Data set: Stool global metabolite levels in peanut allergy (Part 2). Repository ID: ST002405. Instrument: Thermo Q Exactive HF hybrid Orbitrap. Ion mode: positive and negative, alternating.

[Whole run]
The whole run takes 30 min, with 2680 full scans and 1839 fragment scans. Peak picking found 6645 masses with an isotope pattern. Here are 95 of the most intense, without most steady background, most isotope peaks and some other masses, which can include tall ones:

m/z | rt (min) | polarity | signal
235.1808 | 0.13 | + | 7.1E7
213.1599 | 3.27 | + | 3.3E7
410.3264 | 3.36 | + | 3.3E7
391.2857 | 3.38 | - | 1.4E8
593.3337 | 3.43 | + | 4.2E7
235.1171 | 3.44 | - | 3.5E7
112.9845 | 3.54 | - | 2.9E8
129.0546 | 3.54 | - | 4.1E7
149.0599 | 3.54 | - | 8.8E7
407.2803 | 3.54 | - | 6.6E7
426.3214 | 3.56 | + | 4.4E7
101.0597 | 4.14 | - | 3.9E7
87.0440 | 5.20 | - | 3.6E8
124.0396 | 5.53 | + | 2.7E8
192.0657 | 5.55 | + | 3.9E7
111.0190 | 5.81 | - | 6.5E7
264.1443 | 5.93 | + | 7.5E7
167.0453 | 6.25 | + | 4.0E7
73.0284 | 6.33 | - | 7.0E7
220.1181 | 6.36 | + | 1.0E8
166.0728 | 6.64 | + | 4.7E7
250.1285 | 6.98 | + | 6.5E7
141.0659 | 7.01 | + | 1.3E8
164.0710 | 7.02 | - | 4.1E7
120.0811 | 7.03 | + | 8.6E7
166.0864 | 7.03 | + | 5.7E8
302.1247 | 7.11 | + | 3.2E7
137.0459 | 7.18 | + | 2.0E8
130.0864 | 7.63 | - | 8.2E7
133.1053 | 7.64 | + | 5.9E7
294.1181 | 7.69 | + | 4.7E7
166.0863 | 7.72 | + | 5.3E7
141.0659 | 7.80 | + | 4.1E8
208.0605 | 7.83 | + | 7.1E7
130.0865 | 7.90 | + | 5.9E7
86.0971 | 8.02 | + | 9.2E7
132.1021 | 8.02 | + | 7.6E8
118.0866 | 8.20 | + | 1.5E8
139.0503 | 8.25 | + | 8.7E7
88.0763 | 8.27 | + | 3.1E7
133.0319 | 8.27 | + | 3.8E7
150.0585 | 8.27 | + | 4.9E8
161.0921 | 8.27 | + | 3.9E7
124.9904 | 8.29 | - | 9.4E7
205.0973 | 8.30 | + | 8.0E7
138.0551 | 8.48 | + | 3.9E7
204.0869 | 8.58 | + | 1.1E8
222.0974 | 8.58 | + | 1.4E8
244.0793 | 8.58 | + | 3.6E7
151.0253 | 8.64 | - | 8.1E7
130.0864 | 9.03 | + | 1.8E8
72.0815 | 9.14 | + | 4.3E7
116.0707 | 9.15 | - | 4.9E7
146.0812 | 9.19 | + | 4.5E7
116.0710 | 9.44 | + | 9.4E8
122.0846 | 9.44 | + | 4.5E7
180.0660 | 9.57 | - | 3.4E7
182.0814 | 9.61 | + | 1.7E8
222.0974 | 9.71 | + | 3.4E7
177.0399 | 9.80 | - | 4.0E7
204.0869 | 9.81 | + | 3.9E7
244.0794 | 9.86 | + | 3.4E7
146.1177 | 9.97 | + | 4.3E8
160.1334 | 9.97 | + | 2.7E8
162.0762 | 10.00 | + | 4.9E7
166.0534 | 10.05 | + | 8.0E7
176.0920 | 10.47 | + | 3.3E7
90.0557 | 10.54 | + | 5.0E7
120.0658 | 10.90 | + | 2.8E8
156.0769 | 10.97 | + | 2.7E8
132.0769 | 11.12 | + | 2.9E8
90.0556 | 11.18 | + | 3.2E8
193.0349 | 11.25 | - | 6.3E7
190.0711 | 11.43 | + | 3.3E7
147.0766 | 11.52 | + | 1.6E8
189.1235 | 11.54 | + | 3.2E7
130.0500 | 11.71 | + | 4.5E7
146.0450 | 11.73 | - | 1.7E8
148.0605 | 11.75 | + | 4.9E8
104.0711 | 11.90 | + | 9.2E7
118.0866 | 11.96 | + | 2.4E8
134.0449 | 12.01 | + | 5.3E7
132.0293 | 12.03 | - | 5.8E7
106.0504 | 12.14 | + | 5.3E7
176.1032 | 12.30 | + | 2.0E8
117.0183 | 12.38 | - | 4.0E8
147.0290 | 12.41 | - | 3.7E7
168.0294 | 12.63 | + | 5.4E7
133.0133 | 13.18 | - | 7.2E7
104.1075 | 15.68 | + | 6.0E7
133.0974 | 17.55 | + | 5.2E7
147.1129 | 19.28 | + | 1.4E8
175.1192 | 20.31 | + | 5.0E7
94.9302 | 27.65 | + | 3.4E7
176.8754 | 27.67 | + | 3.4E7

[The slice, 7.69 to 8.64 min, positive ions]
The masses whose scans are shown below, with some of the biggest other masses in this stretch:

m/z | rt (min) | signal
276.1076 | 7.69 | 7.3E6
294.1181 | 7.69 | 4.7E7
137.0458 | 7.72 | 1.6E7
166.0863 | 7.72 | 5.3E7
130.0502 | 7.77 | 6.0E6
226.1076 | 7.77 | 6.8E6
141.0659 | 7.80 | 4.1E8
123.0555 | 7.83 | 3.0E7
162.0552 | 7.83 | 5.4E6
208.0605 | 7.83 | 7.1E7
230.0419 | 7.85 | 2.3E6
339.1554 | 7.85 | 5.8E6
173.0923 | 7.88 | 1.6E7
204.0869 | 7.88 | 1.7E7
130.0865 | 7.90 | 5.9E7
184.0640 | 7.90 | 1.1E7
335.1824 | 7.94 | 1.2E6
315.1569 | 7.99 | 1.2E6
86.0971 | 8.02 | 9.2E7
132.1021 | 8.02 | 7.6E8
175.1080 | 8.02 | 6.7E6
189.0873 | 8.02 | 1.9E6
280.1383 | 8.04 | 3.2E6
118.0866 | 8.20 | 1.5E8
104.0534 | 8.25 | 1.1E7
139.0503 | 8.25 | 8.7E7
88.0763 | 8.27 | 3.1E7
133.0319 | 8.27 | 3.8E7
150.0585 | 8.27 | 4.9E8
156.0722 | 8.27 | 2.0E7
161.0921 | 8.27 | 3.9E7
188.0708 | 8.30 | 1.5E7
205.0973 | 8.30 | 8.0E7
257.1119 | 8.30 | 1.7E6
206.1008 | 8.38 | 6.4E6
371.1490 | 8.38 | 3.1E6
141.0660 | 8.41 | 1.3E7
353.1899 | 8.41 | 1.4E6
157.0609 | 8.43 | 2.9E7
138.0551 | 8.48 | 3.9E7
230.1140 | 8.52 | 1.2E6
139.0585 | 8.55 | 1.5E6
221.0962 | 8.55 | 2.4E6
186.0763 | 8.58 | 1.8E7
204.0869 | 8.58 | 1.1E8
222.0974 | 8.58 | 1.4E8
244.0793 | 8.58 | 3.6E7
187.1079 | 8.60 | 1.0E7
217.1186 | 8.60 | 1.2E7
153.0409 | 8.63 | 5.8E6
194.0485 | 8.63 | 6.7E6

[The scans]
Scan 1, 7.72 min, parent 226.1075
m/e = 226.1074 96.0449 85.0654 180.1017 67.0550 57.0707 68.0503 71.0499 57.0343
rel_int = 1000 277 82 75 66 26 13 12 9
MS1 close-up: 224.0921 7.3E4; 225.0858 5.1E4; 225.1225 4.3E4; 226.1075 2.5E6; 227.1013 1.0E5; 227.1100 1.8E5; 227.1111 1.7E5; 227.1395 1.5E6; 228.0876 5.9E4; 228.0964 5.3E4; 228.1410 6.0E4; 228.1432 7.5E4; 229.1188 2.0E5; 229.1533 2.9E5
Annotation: Composition C11H16NO4+; not identified further. Confidence 0.99.
Fragment ions:
  226.1074 precursor
  180.1017 C10H14NO2+
  96.0449 C5H6NO+
  85.0654 C5H9O+
  71.0499 C4H7O+
  68.0503 C4H6N+
  67.0550 C5H7+
  57.0707 C4H9+
Ranked candidates for C11H15NO4 [M+H]+:
  O=C(O)C1CCCN1Cc1ccc(CO)o1 (11%)
  none of these (89%)

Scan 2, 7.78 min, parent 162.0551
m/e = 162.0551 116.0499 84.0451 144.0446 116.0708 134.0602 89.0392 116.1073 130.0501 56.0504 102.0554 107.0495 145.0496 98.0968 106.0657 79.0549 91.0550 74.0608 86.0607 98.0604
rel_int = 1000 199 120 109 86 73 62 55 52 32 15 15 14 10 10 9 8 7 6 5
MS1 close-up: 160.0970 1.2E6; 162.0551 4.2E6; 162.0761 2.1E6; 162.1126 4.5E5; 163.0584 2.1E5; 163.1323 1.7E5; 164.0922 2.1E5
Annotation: Composition C9H8NO2+; not identified further. Confidence 1.00.
Fragment ions:
  162.0551 precursor
  144.0446 C9H6NO+
  134.0602 C8H8NO+
  116.0499 C8H6N+
  107.0495 C7H7O+
  106.0657 C7H8N+
  89.0392 C7H5+
  79.0549 C6H7+

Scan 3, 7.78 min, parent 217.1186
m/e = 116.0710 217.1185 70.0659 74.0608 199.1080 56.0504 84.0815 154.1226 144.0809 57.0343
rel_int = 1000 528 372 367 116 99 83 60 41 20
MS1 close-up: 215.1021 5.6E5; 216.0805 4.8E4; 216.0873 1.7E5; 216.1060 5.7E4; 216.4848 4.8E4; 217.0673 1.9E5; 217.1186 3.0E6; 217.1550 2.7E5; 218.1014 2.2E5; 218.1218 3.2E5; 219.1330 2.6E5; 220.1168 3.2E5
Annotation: [M+H]+, C9H16N2O4, CC(O)C(N)C(=O)N1CCCC1C(=O)O, H-thr-pro-oh [level 2] Isomers are not excluded. Class: Organic acids and derivatives > Carboxylic acids and derivatives.
Fragment ions:
  217.1185 precursor
  199.1080 C9H15N2O3+
  116.0710 C5H10NO2+ (piece *N1CCCC1C(=O)O)
  84.0815 C5H10N+
  74.0608 C3H8NO+
  70.0659 C4H8N+ pyrrolinium (proline/pyrrolidine immonium)
  56.0504 C3H6N+

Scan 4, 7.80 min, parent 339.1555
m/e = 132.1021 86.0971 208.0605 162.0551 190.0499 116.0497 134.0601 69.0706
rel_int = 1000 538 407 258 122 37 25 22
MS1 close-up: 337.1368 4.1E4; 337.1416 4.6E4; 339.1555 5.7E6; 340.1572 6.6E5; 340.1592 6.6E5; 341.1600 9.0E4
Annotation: Best ion formula, uncertain: C16H23N2O6+. Confidence 0.66. Likely class: Carboxylic acids and derivatives.
Fragment ions:
  208.0605 C10H10NO4+
  190.0499 C10H8NO3+
  162.0551 C9H8NO2+
  132.1021 C6H14NO2+
  86.0971 C5H12N+

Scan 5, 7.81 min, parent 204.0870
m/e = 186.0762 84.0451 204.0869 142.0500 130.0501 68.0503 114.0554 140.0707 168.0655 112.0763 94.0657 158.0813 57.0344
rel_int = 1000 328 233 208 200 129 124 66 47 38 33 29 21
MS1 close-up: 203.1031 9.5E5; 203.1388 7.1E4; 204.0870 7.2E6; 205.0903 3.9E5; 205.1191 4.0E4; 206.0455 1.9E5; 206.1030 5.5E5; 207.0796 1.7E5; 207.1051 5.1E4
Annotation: Composition C8H14NO5+; not identified further. Confidence 1.00. Likely class: Carboxylic acids and derivatives.
Fragment ions:
  204.0869 precursor
  186.0762 C8H12NO4+
  168.0655 C8H10NO3+
  142.0500 C6H8NO3+
  140.0707 C7H10NO2+
  130.0501 C5H8NO3+
  114.0554 C5H8NO2+
  84.0451 C4H6NO+
  68.0503 C4H6N+

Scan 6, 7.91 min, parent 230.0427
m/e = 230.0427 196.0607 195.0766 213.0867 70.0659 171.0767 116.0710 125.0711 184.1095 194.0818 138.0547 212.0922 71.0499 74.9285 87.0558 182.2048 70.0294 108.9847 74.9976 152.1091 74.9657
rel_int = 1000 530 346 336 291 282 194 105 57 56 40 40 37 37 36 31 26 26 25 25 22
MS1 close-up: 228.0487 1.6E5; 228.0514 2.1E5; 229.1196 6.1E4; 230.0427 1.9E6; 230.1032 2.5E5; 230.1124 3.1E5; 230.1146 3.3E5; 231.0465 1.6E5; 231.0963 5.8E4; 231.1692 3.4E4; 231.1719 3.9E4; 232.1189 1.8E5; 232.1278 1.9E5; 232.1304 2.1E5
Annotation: Composition C10H9NNaO4+; not identified further. Another ion of the same compound would help confirm this.

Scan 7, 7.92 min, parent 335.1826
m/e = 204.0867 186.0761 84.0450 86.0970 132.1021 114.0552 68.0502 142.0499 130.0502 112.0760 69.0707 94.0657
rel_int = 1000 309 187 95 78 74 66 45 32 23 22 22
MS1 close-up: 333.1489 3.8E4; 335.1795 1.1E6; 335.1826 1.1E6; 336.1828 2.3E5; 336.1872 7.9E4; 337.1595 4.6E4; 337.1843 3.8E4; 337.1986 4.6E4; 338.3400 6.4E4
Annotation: Small ions: 132.1021 C6H14NO2+, 114.0552 C5H8NO2+, 86.0970 C5H12N+, 84.0450 C4H6NO+, 68.0502 C4H6N+. Commonly read as 84.0450 (glutamate or glutamine fragment), though other structures fit. Tentative formulas, best first: C14H27N2O7+, score 0.15.

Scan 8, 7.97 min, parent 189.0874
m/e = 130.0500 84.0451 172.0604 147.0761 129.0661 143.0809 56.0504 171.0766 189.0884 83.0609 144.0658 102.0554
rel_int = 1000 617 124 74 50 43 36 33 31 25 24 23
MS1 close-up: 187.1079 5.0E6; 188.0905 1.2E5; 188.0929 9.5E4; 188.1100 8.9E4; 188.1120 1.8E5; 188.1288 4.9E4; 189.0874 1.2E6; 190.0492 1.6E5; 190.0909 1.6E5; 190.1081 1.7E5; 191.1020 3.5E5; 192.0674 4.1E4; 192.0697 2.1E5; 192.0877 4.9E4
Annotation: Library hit: Aceglutamide; C7H12N2O4; [M+H]+; CC(=O)NC(CCC(N)=O)C(=O)O. Regioisomers cannot be ruled out by MS2. (Organic acids and derivatives > Carboxylic acids and derivatives).
Fragment ions:
  189.0884 precursor
  172.0604 C7H10NO4+
  171.0766 C7H11N2O3+
  147.0761 C5H11N2O3+
  144.0658 C6H10NO3+
  143.0809 C6H11N2O2+
  130.0500 C5H8NO3+
  129.0661 C5H9N2O2+
  102.0554 C4H8NO2+
  84.0451 C4H6NO+
  83.0609 C4H7N2+

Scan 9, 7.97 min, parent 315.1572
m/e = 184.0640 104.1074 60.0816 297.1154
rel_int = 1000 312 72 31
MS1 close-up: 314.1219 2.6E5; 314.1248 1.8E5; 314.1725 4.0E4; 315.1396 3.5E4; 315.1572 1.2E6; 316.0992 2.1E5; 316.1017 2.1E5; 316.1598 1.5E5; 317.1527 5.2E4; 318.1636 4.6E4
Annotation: Small ions: 104.1074 C5H14NO+. Commonly read as 104.1074 (choline), though other structures fit.

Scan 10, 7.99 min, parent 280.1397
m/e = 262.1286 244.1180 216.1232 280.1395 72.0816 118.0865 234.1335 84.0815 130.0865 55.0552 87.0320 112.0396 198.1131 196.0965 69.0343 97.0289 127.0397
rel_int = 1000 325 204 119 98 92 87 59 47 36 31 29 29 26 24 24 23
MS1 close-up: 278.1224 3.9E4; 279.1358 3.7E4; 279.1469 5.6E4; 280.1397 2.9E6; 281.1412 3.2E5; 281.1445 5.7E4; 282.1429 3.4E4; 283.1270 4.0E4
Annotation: C11H22NO7+; most likely C11H21NO7 as [M+H]+. No structure assigned. Confidence 0.98. Likely class: Carboxylic acids and derivatives.
Fragment ions:
  280.1395 precursor
  262.1286 C11H20NO6+
  244.1180 C11H18NO5+
  234.1335 C10H20NO5+
  216.1232 C10H18NO4+
  130.0865 C6H12NO2+
  118.0865 C5H12NO2+
  84.0815 C5H10N+
  72.0816 C4H10N+
Ranked candidates for C11H21NO7 [M+H]+:
  N-(1-Deoxy-1-fructosyl)valine, CC(C)C(NCC1(O)OC(CO)C(O)C1O)C(=O)O (15%)
  CC(C)C(NCC(=O)C(O)C(O)C(O)CO)C(=O)O (8%)
  N-(1-deoxy-fructopyranos-1-yl)-valine betaine, CC(C)C(NCC1(O)OCC(O)C(O)C1O)C(=O)O (7%)
  none of these (70%)

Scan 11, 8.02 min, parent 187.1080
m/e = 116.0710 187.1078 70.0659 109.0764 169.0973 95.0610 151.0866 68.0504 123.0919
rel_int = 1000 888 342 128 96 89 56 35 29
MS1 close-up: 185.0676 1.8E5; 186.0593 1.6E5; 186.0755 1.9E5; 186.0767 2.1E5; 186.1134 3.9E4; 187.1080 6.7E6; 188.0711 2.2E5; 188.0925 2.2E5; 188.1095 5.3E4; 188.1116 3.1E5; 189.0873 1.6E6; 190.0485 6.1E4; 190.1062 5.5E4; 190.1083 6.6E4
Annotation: C8H15N2O3+; most likely C8H14N2O3 as [M+H]+. No structure assigned. Confidence 1.00. Likely class: Carboxylic acids and derivatives.
Fragment ions:
  187.1078 precursor
  169.0973 C8H13N2O2+
  151.0866 C8H11N2O+
  116.0710 C5H10NO2+
  109.0764 C6H9N2+
  95.0610 C5H7N2+
  70.0659 C4H8N+
Ranked candidates for C8H14N2O3 [M+H]+:
  Alanyl-proline, CC(N)C(=O)N1CCCC1C(=O)O (41%)
  1-[2-(methylamino)acetyl]pyrrolidine-2-carboxylic acid, CNCC(=O)N1CCCC1C(=O)O (19%)
  none of these (40%)

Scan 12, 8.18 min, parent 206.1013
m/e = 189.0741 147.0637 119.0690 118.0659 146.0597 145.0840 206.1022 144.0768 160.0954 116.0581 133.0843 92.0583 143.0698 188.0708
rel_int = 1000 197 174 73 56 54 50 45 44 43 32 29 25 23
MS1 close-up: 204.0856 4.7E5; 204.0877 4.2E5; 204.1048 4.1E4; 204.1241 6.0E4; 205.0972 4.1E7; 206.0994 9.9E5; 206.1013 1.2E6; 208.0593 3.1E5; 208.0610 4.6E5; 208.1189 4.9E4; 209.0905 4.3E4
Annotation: Composition C11H13N2O2+; not identified further. The selected precursor is its M+1 isotope peak.

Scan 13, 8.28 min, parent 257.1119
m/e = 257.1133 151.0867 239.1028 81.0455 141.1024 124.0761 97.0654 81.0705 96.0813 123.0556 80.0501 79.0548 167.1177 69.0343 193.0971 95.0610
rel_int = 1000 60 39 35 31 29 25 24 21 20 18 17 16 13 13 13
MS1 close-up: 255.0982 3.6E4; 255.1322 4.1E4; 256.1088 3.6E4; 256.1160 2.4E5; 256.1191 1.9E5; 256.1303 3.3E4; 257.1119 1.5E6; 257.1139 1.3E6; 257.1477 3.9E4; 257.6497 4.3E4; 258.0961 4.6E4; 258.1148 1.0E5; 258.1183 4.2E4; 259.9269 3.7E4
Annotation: Best ion formula, uncertain: C11H17N2O5+. Confidence 0.73.
Fragment ions:
  257.1133 precursor
  239.1028 C11H15N2O4+
  193.0971 C10H13N2O2+
  167.1177 C9H15N2O+
  151.0867 C8H11N2O+
  141.1024 C7H13N2O+
  124.0761 C7H10NO+
  123.0556 C6H7N2O+
  97.0654 C6H9O+
  96.0813 C6H10N+
  95.0610 C5H7N2+
  81.0705 C6H9+
  81.0455 C4H5N2+
  80.0501 C5H6N+
  79.0548 C6H7+
  69.0343 C4H5O+

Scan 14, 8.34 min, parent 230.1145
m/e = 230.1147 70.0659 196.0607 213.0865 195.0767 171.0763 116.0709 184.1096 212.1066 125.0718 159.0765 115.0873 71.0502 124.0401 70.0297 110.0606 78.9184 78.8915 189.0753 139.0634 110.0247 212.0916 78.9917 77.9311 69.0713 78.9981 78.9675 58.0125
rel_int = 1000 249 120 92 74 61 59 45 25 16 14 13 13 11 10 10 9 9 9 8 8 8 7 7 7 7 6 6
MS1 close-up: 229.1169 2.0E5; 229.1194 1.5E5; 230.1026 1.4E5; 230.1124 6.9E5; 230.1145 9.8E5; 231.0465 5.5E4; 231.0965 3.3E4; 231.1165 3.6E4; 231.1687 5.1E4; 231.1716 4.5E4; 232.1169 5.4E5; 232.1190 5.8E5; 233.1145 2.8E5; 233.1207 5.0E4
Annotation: [M+H]+ of C9H15N3O4; a weak lead is asparagylproline, NC(=O)CC(N)C(=O)N1CCCC1C(=O)O or something close to it. Confidence 0.55. Likely class: Carboxylic acids and derivatives.
Fragment ions:
  230.1147 precursor
  213.0865 C9H13N2O4+
  195.0767 C9H11N2O3+
  171.0763 C7H11N2O3+
  159.0765 C6H11N2O3+
  125.0718 C6H9N2O+
  124.0401 C6H6NO2+
  116.0709 C5H10NO2+
  115.0873 C5H11N2O+
  71.0502 C4H7O+
  70.0659 C4H8N+

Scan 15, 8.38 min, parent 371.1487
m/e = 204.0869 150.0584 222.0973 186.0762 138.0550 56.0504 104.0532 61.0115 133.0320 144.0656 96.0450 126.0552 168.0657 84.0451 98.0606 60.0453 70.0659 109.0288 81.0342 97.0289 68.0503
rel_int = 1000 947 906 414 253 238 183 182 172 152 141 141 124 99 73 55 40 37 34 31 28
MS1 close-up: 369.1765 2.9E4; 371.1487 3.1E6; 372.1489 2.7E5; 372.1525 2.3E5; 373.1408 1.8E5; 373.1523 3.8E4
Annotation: Tentative formulas, best first: C13H27N2O8S+, score 0.86. Assuming C13H27N2O8S+: assigned product ions: 222.0973 C8H16NO6+, 204.0869 C8H14NO5+, 186.0762 C8H12NO4+, 168.0657 C8H10NO3+, 150.0584 C5H12NO2S+, 144.0656 C6H10NO3+, 138.0550 C7H8NO2+, 133.0320 C5H9O2S+, 126.0552 C6H8NO2+, 104.0532 C4H10NS+, 98.0606 C5H8NO+, 96.0450 C5H6NO+, 84.0451 C4H6NO+, 70.0659 C4H8N+, 61.0115 C2H5S+, 60.0453 C2H6NO+, 56.0504 C3H6N+.

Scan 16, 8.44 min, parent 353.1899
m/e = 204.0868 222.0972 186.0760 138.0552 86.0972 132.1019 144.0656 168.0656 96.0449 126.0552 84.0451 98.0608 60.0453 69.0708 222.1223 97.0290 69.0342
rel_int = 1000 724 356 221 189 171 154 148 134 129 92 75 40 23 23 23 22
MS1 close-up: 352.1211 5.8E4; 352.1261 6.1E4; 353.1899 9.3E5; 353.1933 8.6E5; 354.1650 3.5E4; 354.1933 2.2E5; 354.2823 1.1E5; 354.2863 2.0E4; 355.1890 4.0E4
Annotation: Small ions: 168.0656 C8H10NO3+, 144.0656 C6H10NO3+, 138.0552 C7H8NO2+, 132.1019 C6H14NO2+, 126.0552 C6H8NO2+, 98.0608 C5H8NO+, 96.0449 C5H6NO+, 86.0972 C5H12N+, 84.0451 C4H6NO+. Commonly read as 86.0972 (leucine or isoleucine immonium), though other structures fit.

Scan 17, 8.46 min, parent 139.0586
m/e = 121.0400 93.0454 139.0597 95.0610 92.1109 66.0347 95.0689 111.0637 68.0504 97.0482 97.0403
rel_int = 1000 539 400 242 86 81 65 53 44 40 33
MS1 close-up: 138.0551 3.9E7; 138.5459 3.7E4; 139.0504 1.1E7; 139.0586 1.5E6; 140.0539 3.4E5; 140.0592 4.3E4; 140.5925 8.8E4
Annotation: Best ion formula, uncertain: C7H8NO2+. The selected precursor is its M+1 isotope peak. The spectrum may be mixed.

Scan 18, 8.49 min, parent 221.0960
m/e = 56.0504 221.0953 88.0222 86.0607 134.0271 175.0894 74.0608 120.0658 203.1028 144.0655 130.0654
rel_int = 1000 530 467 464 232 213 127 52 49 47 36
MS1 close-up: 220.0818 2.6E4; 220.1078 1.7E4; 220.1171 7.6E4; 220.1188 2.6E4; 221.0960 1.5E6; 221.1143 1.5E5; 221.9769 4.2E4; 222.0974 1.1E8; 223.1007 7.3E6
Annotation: Small ions: 120.0658 C4H10NO3+, 86.0607 C4H8NO+, 74.0608 C3H8NO+.

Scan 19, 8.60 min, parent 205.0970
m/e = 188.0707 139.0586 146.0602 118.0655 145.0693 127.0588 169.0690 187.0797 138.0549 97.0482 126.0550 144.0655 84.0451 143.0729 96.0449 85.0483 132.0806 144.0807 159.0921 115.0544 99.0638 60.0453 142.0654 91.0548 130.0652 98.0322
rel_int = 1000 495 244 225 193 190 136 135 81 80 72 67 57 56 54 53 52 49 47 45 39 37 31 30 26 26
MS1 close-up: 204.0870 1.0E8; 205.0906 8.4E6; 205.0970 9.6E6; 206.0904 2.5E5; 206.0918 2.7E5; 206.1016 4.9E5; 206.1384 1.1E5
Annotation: [M+H]+ of C11H12N2O2; a weak lead is Tryptophan, NC(Cc1c[nH]c2ccccc12)C(=O)O or something close to it. Confidence 0.60.
Fragment ions:
  188.0707 C11H10NO2+
  159.0921 C10H11N2+
  146.0602 C9H8NO+
  144.0807 C10H10N+
  138.0549 C7H8NO2+
  132.0806 C9H10N+
  126.0550 C6H8NO2+
  118.0655 C8H8N+
  115.0544 C9H7+
  96.0449 C5H6NO+
  84.0451 C4H6NO+
Ranked candidates for C11H12N2O2 [M+H]+:
  Tryptophan, NC(Cc1c[nH]c2ccccc12)C(=O)O (49%)
  none of these (51%)

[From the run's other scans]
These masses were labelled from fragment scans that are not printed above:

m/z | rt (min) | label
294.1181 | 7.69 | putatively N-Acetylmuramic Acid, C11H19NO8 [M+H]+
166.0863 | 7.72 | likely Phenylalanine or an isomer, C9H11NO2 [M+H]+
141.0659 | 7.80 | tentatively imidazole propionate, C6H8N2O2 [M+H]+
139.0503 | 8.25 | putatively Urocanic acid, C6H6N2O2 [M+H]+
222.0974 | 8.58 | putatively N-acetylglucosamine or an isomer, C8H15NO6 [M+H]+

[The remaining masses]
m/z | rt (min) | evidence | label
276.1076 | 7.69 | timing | probably [M+H-H2O]+ of the molecule that gives 294.1181 (putatively N-Acetylmuramic Acid)
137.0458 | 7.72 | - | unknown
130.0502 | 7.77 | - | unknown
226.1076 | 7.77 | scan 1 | C11H16NO4+
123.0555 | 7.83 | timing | probably [M+H-H2O]+ of the molecule that gives 141.0659 (tentatively imidazole propionate)
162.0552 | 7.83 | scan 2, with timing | C9H8NO2+, probably an in-source fragment of the molecule that gives 339.1554 (tentatively C16H23N2O6+)
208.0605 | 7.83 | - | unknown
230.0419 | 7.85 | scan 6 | probably C10H9NNaO4+
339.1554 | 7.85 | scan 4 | tentatively C16H23N2O6+
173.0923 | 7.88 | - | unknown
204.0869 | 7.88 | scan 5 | C8H14NO5+
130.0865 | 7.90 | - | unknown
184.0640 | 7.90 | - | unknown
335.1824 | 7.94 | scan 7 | unknown
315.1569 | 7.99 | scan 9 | unknown
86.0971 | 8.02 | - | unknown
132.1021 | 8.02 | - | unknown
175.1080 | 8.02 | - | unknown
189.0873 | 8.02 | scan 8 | putatively Aceglutamide, C7H12N2O4 [M+H]+
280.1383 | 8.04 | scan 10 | probably C11H21NO7 [M+H]+
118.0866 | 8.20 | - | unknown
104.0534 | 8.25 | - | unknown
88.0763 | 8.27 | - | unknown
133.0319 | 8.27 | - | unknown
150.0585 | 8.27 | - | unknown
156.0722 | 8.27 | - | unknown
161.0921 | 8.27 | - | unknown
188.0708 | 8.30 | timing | probably [M+H-NH3]+ of the molecule that gives 205.0973 (tentatively Tryptophan or an isomer)
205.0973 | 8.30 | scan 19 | tentatively Tryptophan or an isomer, C11H12N2O2 [M+H]+
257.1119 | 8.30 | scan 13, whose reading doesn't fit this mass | unknown
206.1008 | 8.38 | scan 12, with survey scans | probably an isotope peak of 205.0973
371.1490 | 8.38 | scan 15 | unknown
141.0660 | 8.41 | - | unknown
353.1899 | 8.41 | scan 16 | unknown
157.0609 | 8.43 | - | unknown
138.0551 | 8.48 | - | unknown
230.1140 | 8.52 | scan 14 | tentatively asparagylproline or an isomer, C9H15N3O4 [M+H]+
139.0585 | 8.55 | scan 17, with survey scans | probably an isotope peak of 138.0551
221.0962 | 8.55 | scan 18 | unknown
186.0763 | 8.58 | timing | probably [M+H-2H2O]+ of the molecule that gives 222.0974 (putatively N-acetylglucosamine or an isomer)
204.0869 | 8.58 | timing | probably [M+H-H2O]+ of the molecule that gives 222.0974 (putatively N-acetylglucosamine or an isomer)
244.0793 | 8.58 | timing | probably [M+Na]+ of the molecule that gives 222.0974 (putatively N-acetylglucosamine or an isomer)
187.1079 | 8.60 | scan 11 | probably C8H14N2O3 [M+H]+
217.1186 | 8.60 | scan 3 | putatively H-thr-pro-oh, C9H16N2O4 [M+H]+
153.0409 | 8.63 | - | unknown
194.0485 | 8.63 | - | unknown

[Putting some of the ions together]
- At 7.69 min, 2 masses probably come from one molecule, putatively N-Acetylmuramic Acid (C11H19NO8): 294.1181 [M+H]+ and 276.1076 [M+H-H2O]+.
- At 7.80 min, 2 masses probably come from one molecule, tentatively imidazole propionate (C6H8N2O2): 141.0659 [M+H]+ and 123.0555 [M+H-H2O]+.
- At 8.30 min, 2 masses probably come from one molecule, tentatively Tryptophan or an isomer (C11H12N2O2): 205.0973 [M+H]+ and 188.0708 [M+H-NH3]+.
- At 8.58 min, 4 masses probably come from one molecule, putatively N-acetylglucosamine or an isomer (C8H15NO6): 222.0974 [M+H]+, 244.0793 [M+Na]+, 204.0869 [M+H-H2O]+ and 186.0763 [M+H-2H2O]+.